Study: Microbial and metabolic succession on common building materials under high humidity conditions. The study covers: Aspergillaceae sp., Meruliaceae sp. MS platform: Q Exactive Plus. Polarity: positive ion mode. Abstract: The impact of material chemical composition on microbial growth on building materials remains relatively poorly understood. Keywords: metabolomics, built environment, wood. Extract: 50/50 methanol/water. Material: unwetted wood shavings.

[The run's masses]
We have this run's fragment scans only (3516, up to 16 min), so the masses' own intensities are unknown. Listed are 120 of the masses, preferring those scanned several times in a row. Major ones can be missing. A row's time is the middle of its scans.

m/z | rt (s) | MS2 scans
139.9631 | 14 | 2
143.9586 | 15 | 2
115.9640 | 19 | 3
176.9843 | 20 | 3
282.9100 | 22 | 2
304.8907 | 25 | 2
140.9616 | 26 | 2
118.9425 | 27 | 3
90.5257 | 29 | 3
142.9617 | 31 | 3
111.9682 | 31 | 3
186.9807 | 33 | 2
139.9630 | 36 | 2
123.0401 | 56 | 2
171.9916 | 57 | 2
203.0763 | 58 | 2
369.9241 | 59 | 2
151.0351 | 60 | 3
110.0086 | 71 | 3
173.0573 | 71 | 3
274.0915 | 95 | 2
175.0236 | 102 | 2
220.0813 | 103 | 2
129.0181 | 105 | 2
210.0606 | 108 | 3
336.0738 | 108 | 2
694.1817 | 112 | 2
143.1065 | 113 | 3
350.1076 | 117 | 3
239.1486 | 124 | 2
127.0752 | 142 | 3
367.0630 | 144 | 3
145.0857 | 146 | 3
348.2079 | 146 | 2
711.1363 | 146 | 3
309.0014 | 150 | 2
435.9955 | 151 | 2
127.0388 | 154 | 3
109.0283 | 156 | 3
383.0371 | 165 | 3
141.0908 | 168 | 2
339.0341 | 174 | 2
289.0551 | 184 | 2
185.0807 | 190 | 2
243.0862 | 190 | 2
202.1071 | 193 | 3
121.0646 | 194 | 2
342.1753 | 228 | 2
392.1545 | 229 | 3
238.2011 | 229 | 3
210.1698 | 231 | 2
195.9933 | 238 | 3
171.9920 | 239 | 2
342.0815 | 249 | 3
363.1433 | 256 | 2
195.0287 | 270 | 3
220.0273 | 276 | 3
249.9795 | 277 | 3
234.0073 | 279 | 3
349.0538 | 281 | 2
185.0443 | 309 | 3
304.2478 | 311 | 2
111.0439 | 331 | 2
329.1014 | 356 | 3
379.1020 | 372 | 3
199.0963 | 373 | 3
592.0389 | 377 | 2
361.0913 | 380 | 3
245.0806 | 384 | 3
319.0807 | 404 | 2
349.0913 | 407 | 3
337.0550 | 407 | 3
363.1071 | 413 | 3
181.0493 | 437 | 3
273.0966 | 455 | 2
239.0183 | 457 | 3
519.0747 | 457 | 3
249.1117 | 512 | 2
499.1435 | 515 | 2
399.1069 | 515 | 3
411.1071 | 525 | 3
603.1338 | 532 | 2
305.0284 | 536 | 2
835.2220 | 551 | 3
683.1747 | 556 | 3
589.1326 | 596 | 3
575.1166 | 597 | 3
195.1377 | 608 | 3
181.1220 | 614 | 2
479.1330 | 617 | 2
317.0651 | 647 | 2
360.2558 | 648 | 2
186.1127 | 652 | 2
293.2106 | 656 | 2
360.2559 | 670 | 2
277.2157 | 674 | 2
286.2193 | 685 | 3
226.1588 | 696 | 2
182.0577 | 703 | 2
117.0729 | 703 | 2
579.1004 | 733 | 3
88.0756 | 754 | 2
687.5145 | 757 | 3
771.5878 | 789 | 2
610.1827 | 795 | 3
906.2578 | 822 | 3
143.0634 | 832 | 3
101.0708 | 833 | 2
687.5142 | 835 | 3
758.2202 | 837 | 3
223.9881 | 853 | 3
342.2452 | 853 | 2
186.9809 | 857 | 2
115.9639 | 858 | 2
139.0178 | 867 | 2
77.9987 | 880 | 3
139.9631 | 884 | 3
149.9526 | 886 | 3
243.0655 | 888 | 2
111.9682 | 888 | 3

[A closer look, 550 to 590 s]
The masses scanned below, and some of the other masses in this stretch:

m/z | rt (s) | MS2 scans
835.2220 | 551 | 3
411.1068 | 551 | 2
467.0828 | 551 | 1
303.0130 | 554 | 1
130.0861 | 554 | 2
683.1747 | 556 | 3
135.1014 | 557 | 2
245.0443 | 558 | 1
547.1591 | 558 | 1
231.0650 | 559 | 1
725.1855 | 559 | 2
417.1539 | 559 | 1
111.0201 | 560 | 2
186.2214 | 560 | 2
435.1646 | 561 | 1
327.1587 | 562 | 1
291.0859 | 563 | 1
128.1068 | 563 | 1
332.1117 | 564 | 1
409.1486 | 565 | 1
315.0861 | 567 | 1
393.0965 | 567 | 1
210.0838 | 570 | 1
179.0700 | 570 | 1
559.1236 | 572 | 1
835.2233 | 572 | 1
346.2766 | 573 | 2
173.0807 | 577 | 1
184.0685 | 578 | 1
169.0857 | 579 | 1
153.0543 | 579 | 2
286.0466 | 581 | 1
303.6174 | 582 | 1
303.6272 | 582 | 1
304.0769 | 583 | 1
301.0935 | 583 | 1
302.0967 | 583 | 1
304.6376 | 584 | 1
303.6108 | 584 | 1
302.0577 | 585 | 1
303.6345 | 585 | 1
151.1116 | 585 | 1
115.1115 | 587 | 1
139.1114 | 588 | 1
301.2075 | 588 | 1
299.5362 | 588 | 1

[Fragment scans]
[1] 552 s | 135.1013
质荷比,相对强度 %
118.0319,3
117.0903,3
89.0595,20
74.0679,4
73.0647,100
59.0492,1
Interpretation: Losses from the precursor: C2H6O to 89.0595. Fragments: 89.0595 C4H9O2+, 73.0647 C4H9O+. Likely 2-(2-Ethoxyethoxy)ethanol, CCOCCOCCO (C6H14O3, [M+H]+). Class: Organooxygen compounds.
Possible structures for C6H14O3 [M+H]+ (probability): 2-(2-Ethoxyethoxy)ethanol, CCOCCOCCO (0.80) | other (0.20)

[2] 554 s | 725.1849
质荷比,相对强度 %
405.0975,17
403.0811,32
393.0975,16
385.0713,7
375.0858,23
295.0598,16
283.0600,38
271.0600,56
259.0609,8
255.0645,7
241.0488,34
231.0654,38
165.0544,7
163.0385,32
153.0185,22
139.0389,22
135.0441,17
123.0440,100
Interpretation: Fragment formulas: 271.0600 C15H11O5+, 123.0440 C7H7O2+. Ion C39H33O14+, likely [M+H]+ of C39H32O14; structure open.

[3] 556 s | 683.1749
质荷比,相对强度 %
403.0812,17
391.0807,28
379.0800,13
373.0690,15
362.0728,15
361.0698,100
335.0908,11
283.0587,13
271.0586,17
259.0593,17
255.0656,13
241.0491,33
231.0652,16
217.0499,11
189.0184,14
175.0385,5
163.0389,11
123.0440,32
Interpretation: Assigned ions: 391.0807 C22H15O7+, 361.0698 C21H13O6+, 241.0491 C14H9O4+, 123.0440 C7H7O2+. Ion C37H31O13+, likely [M+H]+ of C37H30O13; structure open.

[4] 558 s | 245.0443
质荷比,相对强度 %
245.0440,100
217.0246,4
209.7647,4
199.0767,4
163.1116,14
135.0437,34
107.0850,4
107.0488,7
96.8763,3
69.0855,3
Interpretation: Best ion formula, uncertain: C13H9O5+.

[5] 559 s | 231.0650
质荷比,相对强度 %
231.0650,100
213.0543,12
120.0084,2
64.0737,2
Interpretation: Losses from the precursor: H2O to 213.0543. Ion C13H11O4+, likely [M+H]+ of C13H10O4; structure open.
Possible structures for C13H10O4 [M+H]+ (probability): 5-hydroxy-2-phenoxybenzoic acid, O=C(O)c1cc(O)ccc1Oc1ccccc1 (0.09) | 2',4'-dihydroxy-2-biphenylcarboxylic acid, O=C(O)c1ccccc1-c1ccc(O)cc1O (0.04) | O=C(O)c1ccccc1-c1cccc(O)c1O (0.04) | other (0.83)

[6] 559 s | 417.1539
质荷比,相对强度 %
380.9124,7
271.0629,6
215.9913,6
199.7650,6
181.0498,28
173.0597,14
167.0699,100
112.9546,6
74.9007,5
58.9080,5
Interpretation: Peaks explained: 181.0498 C9H9O4+, 167.0699 C9H11O3+. The ion is C22H25O8+.
Possible structures for C22H26O9 [M+H-H2O]+ (probability): Ciwujiatone, COc1cc(C(=O)C2COC(c3cc(OC)c(O)c(OC)c3)C2CO)cc(OC)c1O (0.34) | other (0.66)

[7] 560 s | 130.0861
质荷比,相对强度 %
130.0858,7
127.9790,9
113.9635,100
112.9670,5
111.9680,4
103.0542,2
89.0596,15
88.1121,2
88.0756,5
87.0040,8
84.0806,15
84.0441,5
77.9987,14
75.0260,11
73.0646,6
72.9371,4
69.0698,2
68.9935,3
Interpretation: Losses from the precursor: CH2O2 to 84.0806. Ion C6H12NO2+, likely [M+H]+ of C6H11NO2; structure open. Much of the strong signal is not assigned to this ion.

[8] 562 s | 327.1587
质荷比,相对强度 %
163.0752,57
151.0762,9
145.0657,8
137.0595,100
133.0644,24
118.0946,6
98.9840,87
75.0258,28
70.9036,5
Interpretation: Assigned product ions: 163.0752 C10H11O2+, 137.0595 C8H9O2+, 133.0644 C9H9O+. The ion is C20H23O4+.

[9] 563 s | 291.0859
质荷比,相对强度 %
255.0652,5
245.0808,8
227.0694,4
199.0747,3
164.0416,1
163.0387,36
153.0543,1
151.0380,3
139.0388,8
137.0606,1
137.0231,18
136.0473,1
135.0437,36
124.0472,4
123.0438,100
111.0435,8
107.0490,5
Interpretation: Fragments: 163.0387 C9H7O3+, 137.0231 C7H5O3+, 135.0437 C8H7O2+, 123.0438 C7H7O2+. Ion C15H15O6+, likely [M+H]+ of C15H14O6; structure open.
Possible structures for C15H14O6 [M+H]+ (probability): 3,4,2',4',alpha-Pentahydroxydihydrochalcone, O=C(c1ccc(O)cc1O)C(O)Cc1ccc(O)c(O)c1 (0.21) | other (0.79)

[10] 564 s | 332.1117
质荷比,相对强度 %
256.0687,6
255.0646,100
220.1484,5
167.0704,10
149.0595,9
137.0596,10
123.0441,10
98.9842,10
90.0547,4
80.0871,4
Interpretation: Best ion formula, uncertain: C17H18NO6+. Another ion of the same compound would help confirm this.

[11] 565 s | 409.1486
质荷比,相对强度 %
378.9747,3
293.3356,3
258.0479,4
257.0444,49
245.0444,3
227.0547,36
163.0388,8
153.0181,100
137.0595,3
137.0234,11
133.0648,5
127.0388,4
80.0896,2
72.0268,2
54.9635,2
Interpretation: Fragments: 227.0547 C10H11O6+, 153.0181 C7H5O4+. Ion C20H25O9+, likely [M+H]+ of C20H24O9; structure open. Class: Benzene and substituted derivatives.
Possible structures for C20H24O9 [M+H]+ (probability): COc1cc(CCCO)ccc1OC(CO)COC(=O)c1cc(O)c(O)c(O)c1 (in silico) (0.10) | other (0.90)

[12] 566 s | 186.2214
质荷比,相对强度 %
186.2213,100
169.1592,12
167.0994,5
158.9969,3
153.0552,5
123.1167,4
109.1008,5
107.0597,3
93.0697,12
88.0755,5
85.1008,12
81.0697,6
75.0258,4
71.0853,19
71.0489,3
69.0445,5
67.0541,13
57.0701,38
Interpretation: Peaks explained: 85.1008 C6H13+, 71.0853 C5H11+, 57.0701 C4H9+. The ion is C12H28N+. Class: Organonitrogen compounds.

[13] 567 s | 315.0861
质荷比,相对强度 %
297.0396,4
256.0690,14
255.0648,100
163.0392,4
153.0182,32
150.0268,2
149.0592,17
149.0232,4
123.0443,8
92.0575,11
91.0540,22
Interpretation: Losses from the precursor: C2H4O2 to 255.0648. Likely CC(=O)OC1C(=O)c2c(O)cc(O)cc2OC1c1ccccc1 (C17H14O6, [M+H]+).
Possible structures for C17H14O6 [M+H]+ (probability): CC(=O)OC1C(=O)c2c(O)cc(O)cc2OC1c1ccccc1 (0.84) | other (0.16)

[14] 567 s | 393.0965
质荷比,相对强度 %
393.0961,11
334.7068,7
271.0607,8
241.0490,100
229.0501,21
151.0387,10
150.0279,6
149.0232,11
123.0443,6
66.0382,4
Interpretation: Low-mass fragments fit 123.0443 C7H7O2+. Tentative formulas, best first: C22H17O7+, score 0.82; C20H19F2O4S+, score 0.12.

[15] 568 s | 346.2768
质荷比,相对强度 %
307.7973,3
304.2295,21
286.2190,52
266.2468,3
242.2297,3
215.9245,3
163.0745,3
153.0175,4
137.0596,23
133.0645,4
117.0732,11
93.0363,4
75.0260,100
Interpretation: Fragment formulas: 304.2295 C16H34NO2S+, 286.2190 C16H32NOS+, 117.0732 C6H13S+, 75.0260 C3H7S+. Best formula C19H39NO2S as [M+H]+; not identified further.

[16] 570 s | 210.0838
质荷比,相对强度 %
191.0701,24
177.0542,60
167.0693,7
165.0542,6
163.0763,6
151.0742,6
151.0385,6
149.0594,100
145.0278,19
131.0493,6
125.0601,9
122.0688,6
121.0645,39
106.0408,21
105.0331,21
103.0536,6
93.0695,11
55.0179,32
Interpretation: Likely Sinapaldehyde, COc1cc(C=CC=O)cc(OC)c1O (C11H12O4, [M+H]+). The selected precursor is its M+1 isotope peak.

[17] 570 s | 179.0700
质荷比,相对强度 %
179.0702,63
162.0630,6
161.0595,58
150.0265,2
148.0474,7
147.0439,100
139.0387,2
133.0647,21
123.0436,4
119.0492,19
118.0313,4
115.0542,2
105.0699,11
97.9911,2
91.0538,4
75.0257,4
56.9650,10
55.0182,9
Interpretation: Coniferyl aldehyde, C10H10O3, [M+H]+, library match (level 2). SMILES c1(OC)cc(C=CC=O)ccc1O

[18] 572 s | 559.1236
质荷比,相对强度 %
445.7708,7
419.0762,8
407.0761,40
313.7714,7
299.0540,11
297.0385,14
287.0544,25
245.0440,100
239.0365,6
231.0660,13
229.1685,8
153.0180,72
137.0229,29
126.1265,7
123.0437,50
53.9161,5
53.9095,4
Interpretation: Fragments: 407.0761 C22H15O8+, 287.0544 C15H11O6+, 245.0440 C13H9O5+, 153.0180 C7H5O4+, 137.0229 C7H5O3+, 123.0437 C7H7O2+. Ion C30H23O11+, likely [M+H]+ of C30H22O11; structure open.
Possible structures (probability): O=C1CC(c2ccc(O)c(O)c2)Oc2c1c(O)cc(O)c2C1C(=O)c2c(O)cc(O)cc2OC1c1ccc(O)cc1 as [M+H]+ (0.35) | O=c1c(-c2c(O)cc3c(c2O)CC(O)C(c2ccc(O)c(O)c2)O3)c(-c2ccc(O)cc2)oc2cc(O)cc(O)c12 as [M+H]+ (0.09) | O=C1C=C2c3c(cc(O)c4c3OC(c3ccc(O)c(O)c3)C(O)C4)OC23CC1(O)OC1Cc2c(O)cc(O)cc2OC13 as [M+H-H2O]+ (0.05) | other (0.51)

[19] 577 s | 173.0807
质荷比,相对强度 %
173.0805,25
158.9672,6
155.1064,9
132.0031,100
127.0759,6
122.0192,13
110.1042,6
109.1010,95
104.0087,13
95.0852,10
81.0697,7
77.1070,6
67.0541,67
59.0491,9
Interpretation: Fragments: 127.0759 C7H11O2+, 95.0852 C7H11+, 81.0697 C6H9+, 67.0541 C5H7+, 59.0491 C3H7O+. Best ion formula, uncertain: C8H13O4+. Possibly formed in the source.

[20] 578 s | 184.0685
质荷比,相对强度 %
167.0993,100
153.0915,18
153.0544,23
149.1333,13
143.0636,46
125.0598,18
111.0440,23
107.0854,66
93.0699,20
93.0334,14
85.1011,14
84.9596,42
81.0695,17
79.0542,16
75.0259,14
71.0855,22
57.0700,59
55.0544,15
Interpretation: Best ion formula, uncertain: C9H11O4+. The selected precursor is its M+1 isotope peak.

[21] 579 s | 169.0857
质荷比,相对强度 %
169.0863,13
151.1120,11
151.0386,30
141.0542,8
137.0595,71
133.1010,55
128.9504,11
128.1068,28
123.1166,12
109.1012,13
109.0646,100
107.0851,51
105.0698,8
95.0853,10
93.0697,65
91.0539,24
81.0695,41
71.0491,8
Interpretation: Peaks explained: 137.0595 C8H9O2+, 109.0646 C7H9O+, 107.0851 C8H11+, 93.0697 C7H9+. The ion is C9H13O3+.

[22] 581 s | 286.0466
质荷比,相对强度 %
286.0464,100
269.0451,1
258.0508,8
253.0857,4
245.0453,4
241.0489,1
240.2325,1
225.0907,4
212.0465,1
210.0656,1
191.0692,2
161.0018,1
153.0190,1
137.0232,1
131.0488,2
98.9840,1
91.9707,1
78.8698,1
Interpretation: Losses from the precursor: CO to 258.0508, C2H2O3 to 212.0465.

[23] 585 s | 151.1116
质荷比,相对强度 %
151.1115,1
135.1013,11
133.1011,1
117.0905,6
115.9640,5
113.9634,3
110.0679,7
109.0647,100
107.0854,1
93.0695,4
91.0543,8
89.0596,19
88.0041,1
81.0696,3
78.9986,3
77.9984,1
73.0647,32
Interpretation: Losses from the precursor: C3H6 to 109.0647, C6H6 to 73.0647. The ion is C10H15O+. A better scan would help confirm this.

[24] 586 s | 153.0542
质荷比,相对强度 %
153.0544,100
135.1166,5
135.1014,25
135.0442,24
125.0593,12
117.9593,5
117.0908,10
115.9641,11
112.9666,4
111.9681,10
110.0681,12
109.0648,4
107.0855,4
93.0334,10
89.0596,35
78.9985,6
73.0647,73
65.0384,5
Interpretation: Losses from the precursor: H2O to 135.0442, CO to 125.0593, C2H4O2 to 93.0334. Peaks explained: 135.0442 C8H7O2+, 125.0593 C7H9O2+, 93.0334 C6H5O+, 65.0384 C5H5+. The ion is C8H9O3+.

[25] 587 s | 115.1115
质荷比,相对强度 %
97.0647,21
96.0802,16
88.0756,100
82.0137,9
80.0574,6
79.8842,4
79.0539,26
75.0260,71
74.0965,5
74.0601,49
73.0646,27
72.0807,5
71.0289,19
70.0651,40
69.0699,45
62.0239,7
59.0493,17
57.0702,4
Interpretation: Losses from the precursor: C3H6 to 73.0646, C2H6O to 69.0699, C4H8 to 59.0493. Low-mass fragments fit 73.0646 C4H9O+, 72.0807 C4H10N+, 70.0651 C4H8N+, 69.0699 C5H9+, 59.0493 C3H7O+. Often a marker: 70.0651 (proline immonium); isomers are possible.

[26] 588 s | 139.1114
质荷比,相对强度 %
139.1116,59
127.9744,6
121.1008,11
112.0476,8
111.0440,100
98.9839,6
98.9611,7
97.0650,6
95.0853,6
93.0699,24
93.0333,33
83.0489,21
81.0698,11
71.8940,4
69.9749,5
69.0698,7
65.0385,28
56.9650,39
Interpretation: Losses from the precursor: H2O to 121.1008, C2H6O to 93.0699, C4H8 to 83.0489. The ion is C9H15O+.

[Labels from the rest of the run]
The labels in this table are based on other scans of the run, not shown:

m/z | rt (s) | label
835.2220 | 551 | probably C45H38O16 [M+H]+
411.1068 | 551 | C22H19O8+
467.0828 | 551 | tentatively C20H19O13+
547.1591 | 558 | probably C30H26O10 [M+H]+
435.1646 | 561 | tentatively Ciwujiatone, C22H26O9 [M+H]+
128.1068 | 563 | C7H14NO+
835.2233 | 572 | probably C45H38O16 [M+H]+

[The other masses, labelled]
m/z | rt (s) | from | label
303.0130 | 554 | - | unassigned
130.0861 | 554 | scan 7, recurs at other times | probably C6H11NO2 [M+H]+ (the spectrum may be mixed) (perhaps background, or a peak's tail)
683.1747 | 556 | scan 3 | probably C37H30O13 [M+H]+
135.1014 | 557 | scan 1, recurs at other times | likely 2-(2-Ethoxyethoxy)ethanol, C6H14O3 [M+H]+, usually a lab contaminant (perhaps background, or a peak's tail)
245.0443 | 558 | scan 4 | tentatively C13H9O5+
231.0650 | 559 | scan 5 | probably C13H10O4 [M+H]+
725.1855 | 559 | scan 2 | probably C39H32O14 [M+H]+
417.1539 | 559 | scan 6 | C22H25O8+
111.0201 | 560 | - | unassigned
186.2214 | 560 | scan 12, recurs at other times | C12H28N+ (perhaps background, or a peak's tail)
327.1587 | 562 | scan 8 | C20H23O4+
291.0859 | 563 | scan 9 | probably C15H14O6 [M+H]+
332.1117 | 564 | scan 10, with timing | probably [M+NH4]+ of the molecule that gives 315.0861 (likely CC(=O)OC1C(=O)c2c(O)cc(O)cc2OC1c1ccccc1)
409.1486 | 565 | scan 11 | probably C20H24O9 [M+H]+
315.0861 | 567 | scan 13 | likely CC(=O)OC1C(=O)c2c(O)cc(O)cc2OC1c1ccccc1, C17H14O6 [M+H]+
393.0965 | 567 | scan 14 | unassigned
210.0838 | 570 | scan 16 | perhaps an isotope peak of C11H13O4+
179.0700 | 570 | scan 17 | putatively Coniferyl aldehyde, C10H10O3 [M+H]+
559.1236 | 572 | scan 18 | probably C30H22O11 [M+H]+
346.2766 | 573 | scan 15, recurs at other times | probably C19H39NO2S [M+H]+ (perhaps background, or a peak's tail)
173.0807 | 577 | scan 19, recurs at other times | tentatively C8H13O4+ (perhaps background, or a peak's tail)
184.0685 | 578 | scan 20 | perhaps an isotope peak of C9H11O4+
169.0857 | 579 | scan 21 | C9H13O3+
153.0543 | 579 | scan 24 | probably C8H9O3+
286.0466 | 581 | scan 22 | unassigned
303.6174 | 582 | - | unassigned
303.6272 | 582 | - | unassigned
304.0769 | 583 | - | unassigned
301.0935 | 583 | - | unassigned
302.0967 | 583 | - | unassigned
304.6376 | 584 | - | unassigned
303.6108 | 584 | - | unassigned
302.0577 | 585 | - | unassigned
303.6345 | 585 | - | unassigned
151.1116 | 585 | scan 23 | probably C10H15O+
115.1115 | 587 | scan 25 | unassigned
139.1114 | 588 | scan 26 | probably C9H15O+
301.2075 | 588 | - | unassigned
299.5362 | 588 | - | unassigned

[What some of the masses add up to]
- At 567 s, 2 masses probably come from one molecule, likely CC(=O)OC1C(=O)c2c(O)cc(O)cc2OC1c1ccccc1 (C17H14O6): 315.0861 [M+H]+ and 332.1117 [M+NH4]+.